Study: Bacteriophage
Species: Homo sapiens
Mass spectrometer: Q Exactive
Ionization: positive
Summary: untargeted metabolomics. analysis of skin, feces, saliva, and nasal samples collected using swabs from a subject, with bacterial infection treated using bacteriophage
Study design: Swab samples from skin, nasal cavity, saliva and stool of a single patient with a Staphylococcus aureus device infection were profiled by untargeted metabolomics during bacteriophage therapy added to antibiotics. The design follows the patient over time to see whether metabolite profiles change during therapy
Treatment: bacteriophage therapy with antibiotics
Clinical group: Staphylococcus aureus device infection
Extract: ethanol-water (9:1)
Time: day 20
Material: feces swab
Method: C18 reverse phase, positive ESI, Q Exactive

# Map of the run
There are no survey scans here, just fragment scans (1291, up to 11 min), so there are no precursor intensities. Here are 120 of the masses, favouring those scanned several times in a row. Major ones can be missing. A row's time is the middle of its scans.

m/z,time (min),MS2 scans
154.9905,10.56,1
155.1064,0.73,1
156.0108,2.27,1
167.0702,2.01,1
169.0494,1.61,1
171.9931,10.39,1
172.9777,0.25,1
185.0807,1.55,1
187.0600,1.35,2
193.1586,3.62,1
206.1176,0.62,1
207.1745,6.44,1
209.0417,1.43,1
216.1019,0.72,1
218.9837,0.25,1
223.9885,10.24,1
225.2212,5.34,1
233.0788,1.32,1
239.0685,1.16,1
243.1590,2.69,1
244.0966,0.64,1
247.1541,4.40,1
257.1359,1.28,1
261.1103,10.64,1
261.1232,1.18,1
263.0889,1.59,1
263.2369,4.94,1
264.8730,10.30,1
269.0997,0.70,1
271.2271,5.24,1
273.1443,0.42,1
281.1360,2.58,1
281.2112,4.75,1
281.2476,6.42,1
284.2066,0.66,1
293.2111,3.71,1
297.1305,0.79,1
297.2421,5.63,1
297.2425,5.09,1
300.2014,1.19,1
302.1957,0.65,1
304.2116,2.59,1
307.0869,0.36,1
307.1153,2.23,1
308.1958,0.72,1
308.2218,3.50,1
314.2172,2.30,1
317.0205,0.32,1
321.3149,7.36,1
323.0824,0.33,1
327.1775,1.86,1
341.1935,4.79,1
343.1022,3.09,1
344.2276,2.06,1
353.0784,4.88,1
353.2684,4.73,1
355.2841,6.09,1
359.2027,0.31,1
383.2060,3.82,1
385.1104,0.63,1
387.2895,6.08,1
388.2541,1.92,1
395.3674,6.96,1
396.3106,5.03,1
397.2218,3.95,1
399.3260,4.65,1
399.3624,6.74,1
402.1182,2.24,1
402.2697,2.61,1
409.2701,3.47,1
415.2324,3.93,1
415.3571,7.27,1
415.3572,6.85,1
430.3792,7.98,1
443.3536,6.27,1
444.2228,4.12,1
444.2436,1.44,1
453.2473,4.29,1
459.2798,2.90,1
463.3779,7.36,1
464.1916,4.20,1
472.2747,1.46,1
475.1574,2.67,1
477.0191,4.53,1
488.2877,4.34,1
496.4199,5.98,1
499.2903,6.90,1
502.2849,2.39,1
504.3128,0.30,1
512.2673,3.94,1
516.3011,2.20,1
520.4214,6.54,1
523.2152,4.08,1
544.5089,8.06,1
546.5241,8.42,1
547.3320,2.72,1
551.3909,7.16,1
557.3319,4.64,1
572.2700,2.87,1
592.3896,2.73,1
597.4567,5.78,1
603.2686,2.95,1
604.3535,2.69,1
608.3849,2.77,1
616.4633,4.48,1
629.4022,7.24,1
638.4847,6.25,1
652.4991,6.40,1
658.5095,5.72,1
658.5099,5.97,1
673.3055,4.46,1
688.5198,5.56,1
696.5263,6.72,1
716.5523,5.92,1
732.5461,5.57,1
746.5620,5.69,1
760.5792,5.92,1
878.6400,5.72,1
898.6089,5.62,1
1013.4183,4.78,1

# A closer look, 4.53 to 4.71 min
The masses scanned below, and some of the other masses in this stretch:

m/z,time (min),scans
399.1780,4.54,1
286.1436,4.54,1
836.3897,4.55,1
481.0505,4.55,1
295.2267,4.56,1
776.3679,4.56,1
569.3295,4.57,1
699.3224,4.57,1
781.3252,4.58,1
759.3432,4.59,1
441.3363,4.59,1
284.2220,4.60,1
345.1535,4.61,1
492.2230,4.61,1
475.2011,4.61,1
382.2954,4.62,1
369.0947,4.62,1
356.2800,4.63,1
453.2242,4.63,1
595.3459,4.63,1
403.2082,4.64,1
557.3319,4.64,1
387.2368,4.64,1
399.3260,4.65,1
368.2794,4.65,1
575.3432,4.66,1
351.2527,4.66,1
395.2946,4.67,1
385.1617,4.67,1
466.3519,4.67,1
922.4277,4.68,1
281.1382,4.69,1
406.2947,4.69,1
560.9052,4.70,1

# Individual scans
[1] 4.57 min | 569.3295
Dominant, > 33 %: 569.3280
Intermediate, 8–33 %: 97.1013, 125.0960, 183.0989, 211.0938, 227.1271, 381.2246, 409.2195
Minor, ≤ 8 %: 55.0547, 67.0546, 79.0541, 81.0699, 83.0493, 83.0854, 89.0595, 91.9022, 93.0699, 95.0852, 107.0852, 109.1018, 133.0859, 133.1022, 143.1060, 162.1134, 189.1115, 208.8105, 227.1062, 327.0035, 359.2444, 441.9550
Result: Best ion formula, uncertain: C28H50NaO10+.
Peak formulas, by exact mass:
  569.3280 C28H50NaO10+ precursor
  409.2195 C20H34NaO7+
  381.2246 C19H34NaO6+
  227.1271 C12H19O4+
  227.1062 C15H15O2+
  211.0938 C9H16NaO4+
  189.1115 C9H17O4+
  183.0989 C8H16NaO3+
  143.1060 C8H15O2+
  133.1022 C10H13+
  133.0859 C6H13O3+
  125.0960 C8H13O+
  109.1018 C8H13+
  107.0852 C8H11+
  97.1013 C7H13+
  95.0852 C7H11+
  93.0699 C7H9+
  89.0595 C4H9O2+
  83.0854 C6H11+
  83.0493 C5H7O+
  81.0699 C6H9+
  79.0541 C6H7+
  67.0546 C5H7+
  55.0547 C4H7+

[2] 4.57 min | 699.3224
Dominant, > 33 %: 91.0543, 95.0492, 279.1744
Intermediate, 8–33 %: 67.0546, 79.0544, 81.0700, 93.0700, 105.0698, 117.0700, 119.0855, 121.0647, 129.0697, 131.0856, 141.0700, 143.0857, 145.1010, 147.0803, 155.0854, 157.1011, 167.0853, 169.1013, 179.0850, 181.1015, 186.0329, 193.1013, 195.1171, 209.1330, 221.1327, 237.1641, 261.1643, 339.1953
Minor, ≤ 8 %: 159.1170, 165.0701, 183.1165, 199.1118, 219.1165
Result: Best ion formula, uncertain: C34H51O15+.
Peak formulas, by exact mass:
  339.1953 C22H27O3+
  279.1744 C20H23O+
  261.1643 C20H21+
  237.1641 C18H21+
  221.1327 C17H17+
  219.1165 C17H15+
  209.1330 C16H17+
  199.1118 C14H15O+
  195.1171 C15H15+
  193.1013 C15H13+
  183.1165 C14H15+
  181.1015 C14H13+
  179.0850 C14H11+
  169.1013 C13H13+
  167.0853 C13H11+
  165.0701 C13H9+
  159.1170 C12H15+
  157.1011 C12H13+
  155.0854 C12H11+
  147.0803 C10H11O+
  145.1010 C11H13+
  143.0857 C11H11+
  141.0700 C11H9+
  131.0856 C10H11+
  129.0697 C10H9+
  121.0647 C8H9O+
  119.0855 C9H11+
  117.0700 C9H9+
  105.0698 C8H9+
  95.0492 C6H7O+
  93.0700 C7H9+
  91.0543 C7H7+
  81.0700 C6H9+
  79.0544 C6H7+
  67.0546 C5H7+

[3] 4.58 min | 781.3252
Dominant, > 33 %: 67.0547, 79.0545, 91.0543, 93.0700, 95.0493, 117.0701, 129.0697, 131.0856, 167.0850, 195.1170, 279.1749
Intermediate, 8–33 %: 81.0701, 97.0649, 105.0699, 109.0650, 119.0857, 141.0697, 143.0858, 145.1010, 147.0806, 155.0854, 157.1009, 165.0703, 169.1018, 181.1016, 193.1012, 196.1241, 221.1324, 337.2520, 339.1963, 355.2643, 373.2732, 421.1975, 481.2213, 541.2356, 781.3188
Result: Likely formula C36H54O17 ([M+Na]+, ion C36H54NaO17+). Another ion of the same compound would help confirm this.
Peak formulas, by exact mass:
  781.3188 C36H54NaO17+ precursor
  541.2356 C19H41O17+
  481.2213 C26H34NaO7+
  421.1975 C24H30NaO5+
  373.2732 C24H37O3+
  355.2643 C24H35O2+
  339.1963 C22H27O3+
  337.2520 C24H33O+
  279.1749 C20H23O+
  221.1324 C17H17+
  196.1241 C15H16+•
  195.1170 C15H15+
  193.1012 C15H13+
  181.1016 C14H13+
  169.1018 C13H13+
  167.0850 C13H11+
  165.0703 C13H9+
  157.1009 C12H13+
  155.0854 C12H11+
  147.0806 C10H11O+
  145.1010 C11H13+
  143.0858 C11H11+
  141.0697 C11H9+
  131.0856 C10H11+
  129.0697 C10H9+
  119.0857 C9H11+
  117.0701 C9H9+
  109.0650 C7H9O+
  105.0699 C8H9+
  97.0649 C6H9O+
  95.0493 C6H7O+
  93.0700 C7H9+
  91.0543 C7H7+
  81.0701 C6H9+
  79.0545 C6H7+
  67.0547 C5H7+

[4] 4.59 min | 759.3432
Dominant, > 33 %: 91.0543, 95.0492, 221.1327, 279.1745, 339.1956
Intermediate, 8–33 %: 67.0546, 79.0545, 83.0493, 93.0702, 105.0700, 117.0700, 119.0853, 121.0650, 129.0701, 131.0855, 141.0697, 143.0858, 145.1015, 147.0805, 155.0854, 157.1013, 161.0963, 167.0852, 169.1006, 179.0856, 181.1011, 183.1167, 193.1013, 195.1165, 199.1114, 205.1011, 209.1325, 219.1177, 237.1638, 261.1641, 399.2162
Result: Appears at about the same time as scan 3, and the two masses fit one molecule, C36H54O17, as [M+Na]+ there and [M+H]+ here. So this ion is probably C36H55O17+.
Peak formulas, by exact mass:
  399.2162 C24H31O5+
  339.1956 C22H27O3+
  279.1745 C20H23O+
  261.1641 C20H21+
  237.1638 C18H21+
  221.1327 C17H17+
  219.1177 C17H15+
  209.1325 C16H17+
  205.1011 C16H13+
  199.1114 C14H15O+
  195.1165 C15H15+
  193.1013 C15H13+
  183.1167 C14H15+
  181.1011 C14H13+
  179.0856 C14H11+
  169.1006 C13H13+
  167.0852 C13H11+
  161.0963 C11H13O+
  157.1013 C12H13+
  155.0854 C12H11+
  147.0805 C10H11O+
  145.1015 C11H13+
  143.0858 C11H11+
  141.0697 C11H9+
  131.0855 C10H11+
  129.0701 C10H9+
  121.0650 C8H9O+
  119.0853 C9H11+
  117.0700 C9H9+
  105.0700 C8H9+
  95.0492 C6H7O+
  93.0702 C7H9+
  91.0543 C7H7+
  83.0493 C5H7O+
  79.0545 C6H7+
  67.0546 C5H7+

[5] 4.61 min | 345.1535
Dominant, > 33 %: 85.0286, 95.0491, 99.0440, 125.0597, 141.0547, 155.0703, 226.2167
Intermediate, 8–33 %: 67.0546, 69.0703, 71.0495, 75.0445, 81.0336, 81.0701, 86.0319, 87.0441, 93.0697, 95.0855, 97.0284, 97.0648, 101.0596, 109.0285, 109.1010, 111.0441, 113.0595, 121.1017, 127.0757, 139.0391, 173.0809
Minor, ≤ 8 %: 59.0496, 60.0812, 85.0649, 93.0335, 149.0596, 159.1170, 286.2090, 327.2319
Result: Low-mass fragments fit 173.0809 C8H13O4+, 159.1170 C12H15+, 155.0703 C8H11O3+, 141.0547 C7H9O3+, 139.0391 C7H7O3+, 127.0757 C7H11O2+, 125.0597 C7H9O2+, 121.1017 C9H13+, 113.0595 C6H9O2+, 111.0441 C6H7O2+, 109.1010 C8H13+, 109.0285 C6H5O2+, 101.0596 C5H9O2+, 99.0440 C5H7O2+, 97.0648 C6H9O+, 97.0284 C5H5O2+, 95.0855 C7H11+, 95.0491 C6H7O+, 93.0697 C7H9+, 93.0335 C6H5O+, 87.0441 C4H7O2+, 85.0649 C5H9O+, 85.0286 C4H5O2+, 81.0701 C6H9+, 81.0336 C5H5O+, 75.0445 C3H7O2+, 71.0495 C4H7O+, 69.0703 C5H9+, 67.0546 C5H7+, 60.0812 C3H10N+, 59.0496 C3H7O+. Possible markers: 85.0286 (the acylcarnitine marker).

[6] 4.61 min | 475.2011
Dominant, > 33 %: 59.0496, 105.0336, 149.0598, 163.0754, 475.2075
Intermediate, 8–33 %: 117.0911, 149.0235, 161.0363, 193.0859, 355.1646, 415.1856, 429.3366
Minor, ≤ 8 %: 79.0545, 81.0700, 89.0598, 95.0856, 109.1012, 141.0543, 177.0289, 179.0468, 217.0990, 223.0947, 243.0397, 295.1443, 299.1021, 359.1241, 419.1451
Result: Low-mass fragments fit 117.0911 C6H13O2+, 89.0598 C4H9O2+, 79.0545 C6H7+, 59.0496 C3H7O+.

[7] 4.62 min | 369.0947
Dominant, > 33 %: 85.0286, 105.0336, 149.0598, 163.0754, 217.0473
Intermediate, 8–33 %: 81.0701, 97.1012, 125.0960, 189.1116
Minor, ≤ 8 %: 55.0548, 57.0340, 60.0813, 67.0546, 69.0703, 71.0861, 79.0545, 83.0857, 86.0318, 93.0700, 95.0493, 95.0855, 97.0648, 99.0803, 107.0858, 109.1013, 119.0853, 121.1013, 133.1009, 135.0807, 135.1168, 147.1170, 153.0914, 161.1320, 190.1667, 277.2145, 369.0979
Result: Formula candidates: C13H22O10P+, score 0.65; C18H18NaO7+, score 0.20. Under C13H22O10P+: assigned ions: 217.0473 C5H14O7P+, 189.1116 C9H17O4+, 163.0754 C10H11O2+, 153.0914 C9H13O2+, 149.0598 C9H9O2+, 133.1009 C10H13+, 125.0960 C8H13O+, 109.1013 C8H13+, 107.0858 C8H11+, 105.0336 C7H5O+, 97.1012 C7H13+, 95.0855 C7H11+, 85.0286 C4H5O2+, 83.0857 C6H11+, 81.0701 C6H9+, 67.0546 C5H7+, 55.0548 C4H7+.

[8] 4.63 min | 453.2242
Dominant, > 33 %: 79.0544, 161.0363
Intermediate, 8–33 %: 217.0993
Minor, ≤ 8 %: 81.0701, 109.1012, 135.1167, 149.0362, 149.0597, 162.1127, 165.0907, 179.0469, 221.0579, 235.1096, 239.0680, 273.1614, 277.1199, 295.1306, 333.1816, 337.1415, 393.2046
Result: Low-mass fragments fit 79.0544 C6H7+. Formula candidates: C20H38O9P+, score 0.34; C25H34NaO6+, score 0.08.

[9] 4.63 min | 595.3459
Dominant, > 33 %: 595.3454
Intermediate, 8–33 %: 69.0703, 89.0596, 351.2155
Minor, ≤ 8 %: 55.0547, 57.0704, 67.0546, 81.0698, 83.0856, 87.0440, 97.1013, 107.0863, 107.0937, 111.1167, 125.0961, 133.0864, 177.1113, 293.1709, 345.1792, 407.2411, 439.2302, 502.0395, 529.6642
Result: Best ion formula, uncertain: C32H51O10+. A better scan would help confirm this.
Peak formulas, by exact mass:
  595.3454 C32H51O10+ precursor
  177.1113 C8H17O4+
  133.0864 C6H13O3+
  125.0961 C8H13O+
  111.1167 C8H15+
  107.0863 C8H11+
  97.1013 C7H13+
  89.0596 C4H9O2+
  87.0440 C4H7O2+
  83.0856 C6H11+
  81.0698 C6H9+
  69.0703 C5H9+
  67.0546 C5H7+
  57.0704 C4H9+
  55.0547 C4H7+

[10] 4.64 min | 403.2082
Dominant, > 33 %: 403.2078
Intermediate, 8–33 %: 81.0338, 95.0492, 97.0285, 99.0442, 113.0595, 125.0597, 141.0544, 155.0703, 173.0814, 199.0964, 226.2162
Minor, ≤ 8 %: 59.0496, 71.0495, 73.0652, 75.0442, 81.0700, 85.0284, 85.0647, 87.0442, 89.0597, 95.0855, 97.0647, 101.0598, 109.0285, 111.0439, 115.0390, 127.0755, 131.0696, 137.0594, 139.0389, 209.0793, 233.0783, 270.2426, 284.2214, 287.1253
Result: Best ion formula, uncertain: C21H32NaO6+. A better scan would help confirm this.
Peak formulas, by exact mass:
  403.2078 C21H32NaO6+ precursor
  287.1253 C15H20NaO4+
  233.0783 C11H14NaO4+
  209.0793 C9H14NaO4+
  199.0964 C10H15O4+
  173.0814 C8H13O4+
  155.0703 C8H11O3+
  141.0544 C7H9O3+
  139.0389 C7H7O3+
  137.0594 C8H9O2+
  131.0696 C6H11O3+
  127.0755 C7H11O2+
  125.0597 C7H9O2+
  115.0390 C5H7O3+
  113.0595 C6H9O2+
  111.0439 C6H7O2+
  109.0285 C6H5O2+
  101.0598 C5H9O2+
  99.0442 C5H7O2+
  97.0647 C6H9O+
  97.0285 C5H5O2+
  95.0855 C7H11+
  95.0492 C6H7O+
  87.0442 C4H7O2+
  85.0647 C5H9O+
  85.0284 C4H5O2+
  81.0700 C6H9+
  81.0338 C5H5O+
  75.0442 C3H7O2+
  73.0652 C4H9O+
  71.0495 C4H7O+
  59.0496 C3H7O+

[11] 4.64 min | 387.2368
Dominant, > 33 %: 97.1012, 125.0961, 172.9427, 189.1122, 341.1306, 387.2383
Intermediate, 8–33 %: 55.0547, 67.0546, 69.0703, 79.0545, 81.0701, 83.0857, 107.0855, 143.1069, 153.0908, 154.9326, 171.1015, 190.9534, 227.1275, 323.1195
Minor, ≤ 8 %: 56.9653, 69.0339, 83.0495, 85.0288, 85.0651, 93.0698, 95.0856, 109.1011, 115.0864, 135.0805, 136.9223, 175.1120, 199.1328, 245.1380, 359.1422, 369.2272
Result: Ion formula C20H35O7+; adduct and structure open. A better scan would help confirm this.
Peak formulas, by exact mass:
  387.2383 C20H35O7+ precursor
  369.2272 C20H33O6+
  245.1380 C12H21O5+
  227.1275 C12H19O4+
  199.1328 C11H19O3+
  189.1122 C9H17O4+
  175.1120 C12H15O+
  171.1015 C9H15O3+
  153.0908 C9H13O2+
  143.1069 C8H15O2+
  135.0805 C9H11O+
  125.0961 C8H13O+
  107.0855 C8H11+
  97.1012 C7H13+
  95.0856 C7H11+
  93.0698 C7H9+
  85.0288 C4H5O2+
  83.0857 C6H11+
  81.0701 C6H9+
  79.0545 C6H7+
  69.0703 C5H9+
  69.0339 C4H5O+
  67.0546 C5H7+
  55.0547 C4H7+

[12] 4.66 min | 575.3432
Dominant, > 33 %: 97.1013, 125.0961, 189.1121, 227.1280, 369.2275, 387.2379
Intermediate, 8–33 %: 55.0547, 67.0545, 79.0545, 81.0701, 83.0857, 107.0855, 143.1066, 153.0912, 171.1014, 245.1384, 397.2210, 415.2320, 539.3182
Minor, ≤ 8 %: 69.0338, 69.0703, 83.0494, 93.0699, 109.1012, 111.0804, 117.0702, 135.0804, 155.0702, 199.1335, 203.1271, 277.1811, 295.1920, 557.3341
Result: Best ion formula, uncertain: C29H51O11+.
Peak formulas, by exact mass:
  557.3341 C29H49O10+
  415.2320 C21H35O8+
  397.2210 C21H33O7+
  387.2379 C20H35O7+
  369.2275 C20H33O6+
  245.1384 C12H21O5+
  227.1280 C12H19O4+
  189.1121 C9H17O4+
  171.1014 C9H15O3+
  153.0912 C9H13O2+
  143.1066 C8H15O2+
  135.0804 C9H11O+
  125.0961 C8H13O+
  107.0855 C8H11+
  97.1013 C7H13+
  93.0699 C7H9+
  83.0857 C6H11+
  81.0701 C6H9+
  79.0545 C6H7+
  69.0703 C5H9+
  67.0545 C5H7+
  55.0547 C4H7+

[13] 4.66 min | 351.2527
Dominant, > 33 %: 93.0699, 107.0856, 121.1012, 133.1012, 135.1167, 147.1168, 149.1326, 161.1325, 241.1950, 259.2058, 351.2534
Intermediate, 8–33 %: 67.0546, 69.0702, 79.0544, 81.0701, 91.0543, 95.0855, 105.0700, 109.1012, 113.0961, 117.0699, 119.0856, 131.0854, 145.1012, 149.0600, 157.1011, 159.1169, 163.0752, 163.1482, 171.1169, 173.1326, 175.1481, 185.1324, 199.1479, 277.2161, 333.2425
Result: Likely formula C21H34O4 ([M+H]+, ion C21H35O4+).
Peak formulas, by exact mass:
  351.2534 C21H35O4+ precursor
  333.2425 C21H33O3+
  277.2161 C18H29O2+
  259.2058 C18H27O+
  241.1950 C18H25+
  185.1324 C14H17+
  175.1481 C13H19+
  173.1326 C13H17+
  171.1169 C13H15+
  163.1482 C12H19+
  163.0752 C10H11O2+
  161.1325 C12H17+
  159.1169 C12H15+
  157.1011 C12H13+
  149.1326 C11H17+
  149.0600 C9H9O2+
  147.1168 C11H15+
  145.1012 C11H13+
  135.1167 C10H15+
  133.1012 C10H13+
  131.0854 C10H11+
  121.1012 C9H13+
  119.0856 C9H11+
  117.0699 C9H9+
  113.0961 C7H13O+
  109.1012 C8H13+
  107.0856 C8H11+
  105.0700 C8H9+
  95.0855 C7H11+
  93.0699 C7H9+
  91.0543 C7H7+
  81.0701 C6H9+
  79.0544 C6H7+
  69.0702 C5H9+
  67.0546 C5H7+

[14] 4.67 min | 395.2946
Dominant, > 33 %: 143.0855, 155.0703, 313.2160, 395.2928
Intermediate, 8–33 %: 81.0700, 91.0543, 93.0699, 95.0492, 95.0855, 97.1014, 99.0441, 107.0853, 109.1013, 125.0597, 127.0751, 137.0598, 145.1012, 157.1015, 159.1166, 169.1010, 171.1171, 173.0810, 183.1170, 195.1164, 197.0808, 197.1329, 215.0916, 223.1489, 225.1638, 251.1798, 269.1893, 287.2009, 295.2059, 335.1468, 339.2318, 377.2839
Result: Best ion formula, uncertain: C27H39O2+. Another ion of the same compound would help confirm this.
Peak formulas, by exact mass:
  395.2928 C27H39O2+ precursor
  377.2839 C27H37O+
  339.2318 C23H31O2+
  313.2160 C21H29O2+
  295.2059 C21H27O+
  287.2009 C19H27O2+
  269.1893 C19H25O+
  251.1798 C19H23+
  225.1638 C17H21+
  223.1489 C17H19+
  197.1329 C15H17+
  195.1164 C15H15+
  183.1170 C14H15+
  171.1171 C13H15+
  169.1010 C13H13+
  159.1166 C12H15+
  157.1015 C12H13+
  145.1012 C11H13+
  143.0855 C11H11+
  137.0598 C8H9O2+
  127.0751 C7H11O2+
  125.0597 C7H9O2+
  109.1013 C8H13+
  107.0853 C8H11+
  99.0441 C5H7O2+
  97.1014 C7H13+
  95.0855 C7H11+
  95.0492 C6H7O+
  93.0699 C7H9+
  91.0543 C7H7+
  81.0700 C6H9+

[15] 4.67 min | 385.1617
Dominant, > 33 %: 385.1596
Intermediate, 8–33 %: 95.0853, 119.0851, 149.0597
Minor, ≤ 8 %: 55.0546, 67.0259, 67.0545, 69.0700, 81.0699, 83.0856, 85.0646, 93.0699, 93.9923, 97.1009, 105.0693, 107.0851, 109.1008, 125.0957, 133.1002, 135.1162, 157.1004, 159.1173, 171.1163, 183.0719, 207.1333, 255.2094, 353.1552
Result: Low-mass fragments fit 159.1173 C12H15+, 125.0957 C8H13O+, 119.0851 C9H11+, 109.1008 C8H13+, 107.0851 C8H11+, 97.1009 C7H13+, 95.0853 C7H11+, 93.0699 C7H9+, 85.0646 C5H9O+, 83.0856 C6H11+, 81.0699 C6H9+, 69.0700 C5H9+, 67.0545 C5H7+, 55.0546 C4H7+.

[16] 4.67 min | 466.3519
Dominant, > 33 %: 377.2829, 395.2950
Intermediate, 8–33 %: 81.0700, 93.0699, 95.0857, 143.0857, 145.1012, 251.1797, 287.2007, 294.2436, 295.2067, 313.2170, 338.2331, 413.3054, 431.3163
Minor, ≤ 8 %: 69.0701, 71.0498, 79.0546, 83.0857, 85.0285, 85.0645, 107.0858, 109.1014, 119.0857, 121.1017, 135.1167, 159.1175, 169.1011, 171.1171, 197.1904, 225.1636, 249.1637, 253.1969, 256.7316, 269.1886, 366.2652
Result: Ion formula C27H48NO5+; adduct and structure open.
Peak formulas, by exact mass:
  431.3163 C27H43O4+
  413.3054 C27H41O3+
  395.2950 C27H39O2+
  377.2829 C27H37O+
  366.2652 C21H36NO4+
  338.2331 C19H32NO4+
  294.2436 C18H32NO2+
  251.1797 C19H23+
  249.1637 C19H21+
  225.1636 C17H21+
  197.1904 C13H25O+
  171.1171 C13H15+
  169.1011 C13H13+
  159.1175 C12H15+
  145.1012 C11H13+
  143.0857 C11H11+
  135.1167 C10H15+
  121.1017 C9H13+
  119.0857 C9H11+
  109.1014 C8H13+
  107.0858 C8H11+
  95.0857 C7H11+
  93.0699 C7H9+
  85.0645 C5H9O+
  85.0285 C4H5O2+
  83.0857 C6H11+
  81.0700 C6H9+
  79.0546 C6H7+
  71.0498 C4H7O+
  69.0701 C5H9+

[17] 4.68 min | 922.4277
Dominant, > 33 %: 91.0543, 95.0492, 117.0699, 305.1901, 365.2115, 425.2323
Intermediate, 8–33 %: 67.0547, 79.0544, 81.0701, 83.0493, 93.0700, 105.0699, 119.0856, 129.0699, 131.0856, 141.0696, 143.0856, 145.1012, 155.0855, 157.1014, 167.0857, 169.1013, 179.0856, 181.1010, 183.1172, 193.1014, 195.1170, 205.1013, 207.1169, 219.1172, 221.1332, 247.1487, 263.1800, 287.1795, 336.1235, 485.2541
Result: Low-mass fragments fit 169.1013 C13H13+, 157.1014 C12H13+, 155.0855 C12H11+, 145.1012 C11H13+, 143.0856 C11H11+, 141.0696 C11H9+, 131.0856 C10H11+, 129.0699 C10H9+, 119.0856 C9H11+, 117.0699 C9H9+, 105.0699 C8H9+, 95.0492 C6H7O+, 93.0700 C7H9+, 91.0543 C7H7+, 83.0493 C5H7O+, 81.0701 C6H9+, 79.0544 C6H7+, 67.0547 C5H7+. Possible markers: 91.0543 (benzyl or tropylium).

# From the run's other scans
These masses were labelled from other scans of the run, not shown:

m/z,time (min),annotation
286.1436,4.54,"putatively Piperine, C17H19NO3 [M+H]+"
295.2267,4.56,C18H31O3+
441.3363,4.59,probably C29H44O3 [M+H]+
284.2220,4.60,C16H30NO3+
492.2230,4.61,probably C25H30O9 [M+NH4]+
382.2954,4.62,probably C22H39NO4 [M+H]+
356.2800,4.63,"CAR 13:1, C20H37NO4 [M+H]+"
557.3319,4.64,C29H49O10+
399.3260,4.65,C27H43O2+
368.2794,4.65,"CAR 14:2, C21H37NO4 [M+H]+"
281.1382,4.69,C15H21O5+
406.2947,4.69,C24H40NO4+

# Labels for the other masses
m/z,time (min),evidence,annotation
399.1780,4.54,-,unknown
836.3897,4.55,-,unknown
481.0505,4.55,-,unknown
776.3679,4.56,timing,probably [M+NH4]+ of the molecule that gives 781.3252 (C36H54O17)
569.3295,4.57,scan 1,tentatively C28H50NaO10+
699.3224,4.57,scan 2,tentatively C34H51O15+
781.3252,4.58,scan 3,probably C36H54O17 [M+Na]+
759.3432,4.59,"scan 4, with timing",probably [M+H]+ of the molecule that gives 781.3252 (C36H54O17)
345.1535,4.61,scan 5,unknown
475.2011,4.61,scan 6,unknown
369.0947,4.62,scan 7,unknown
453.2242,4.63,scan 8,unknown
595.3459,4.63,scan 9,tentatively C32H51O10+
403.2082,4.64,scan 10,tentatively C21H32NaO6+
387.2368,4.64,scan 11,probably C20H35O7+
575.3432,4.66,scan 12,tentatively C29H51O11+
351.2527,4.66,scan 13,probably C21H34O4 [M+H]+
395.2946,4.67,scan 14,tentatively C27H39O2+
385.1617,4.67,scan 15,unknown
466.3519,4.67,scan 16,C27H48NO5+
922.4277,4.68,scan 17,unknown
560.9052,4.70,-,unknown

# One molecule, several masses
- At 4.58 min, 3 masses probably come from one molecule, C36H54O17: 781.3252 [M+Na]+, 759.3432 [M+H]+ and 776.3679 [M+NH4]+.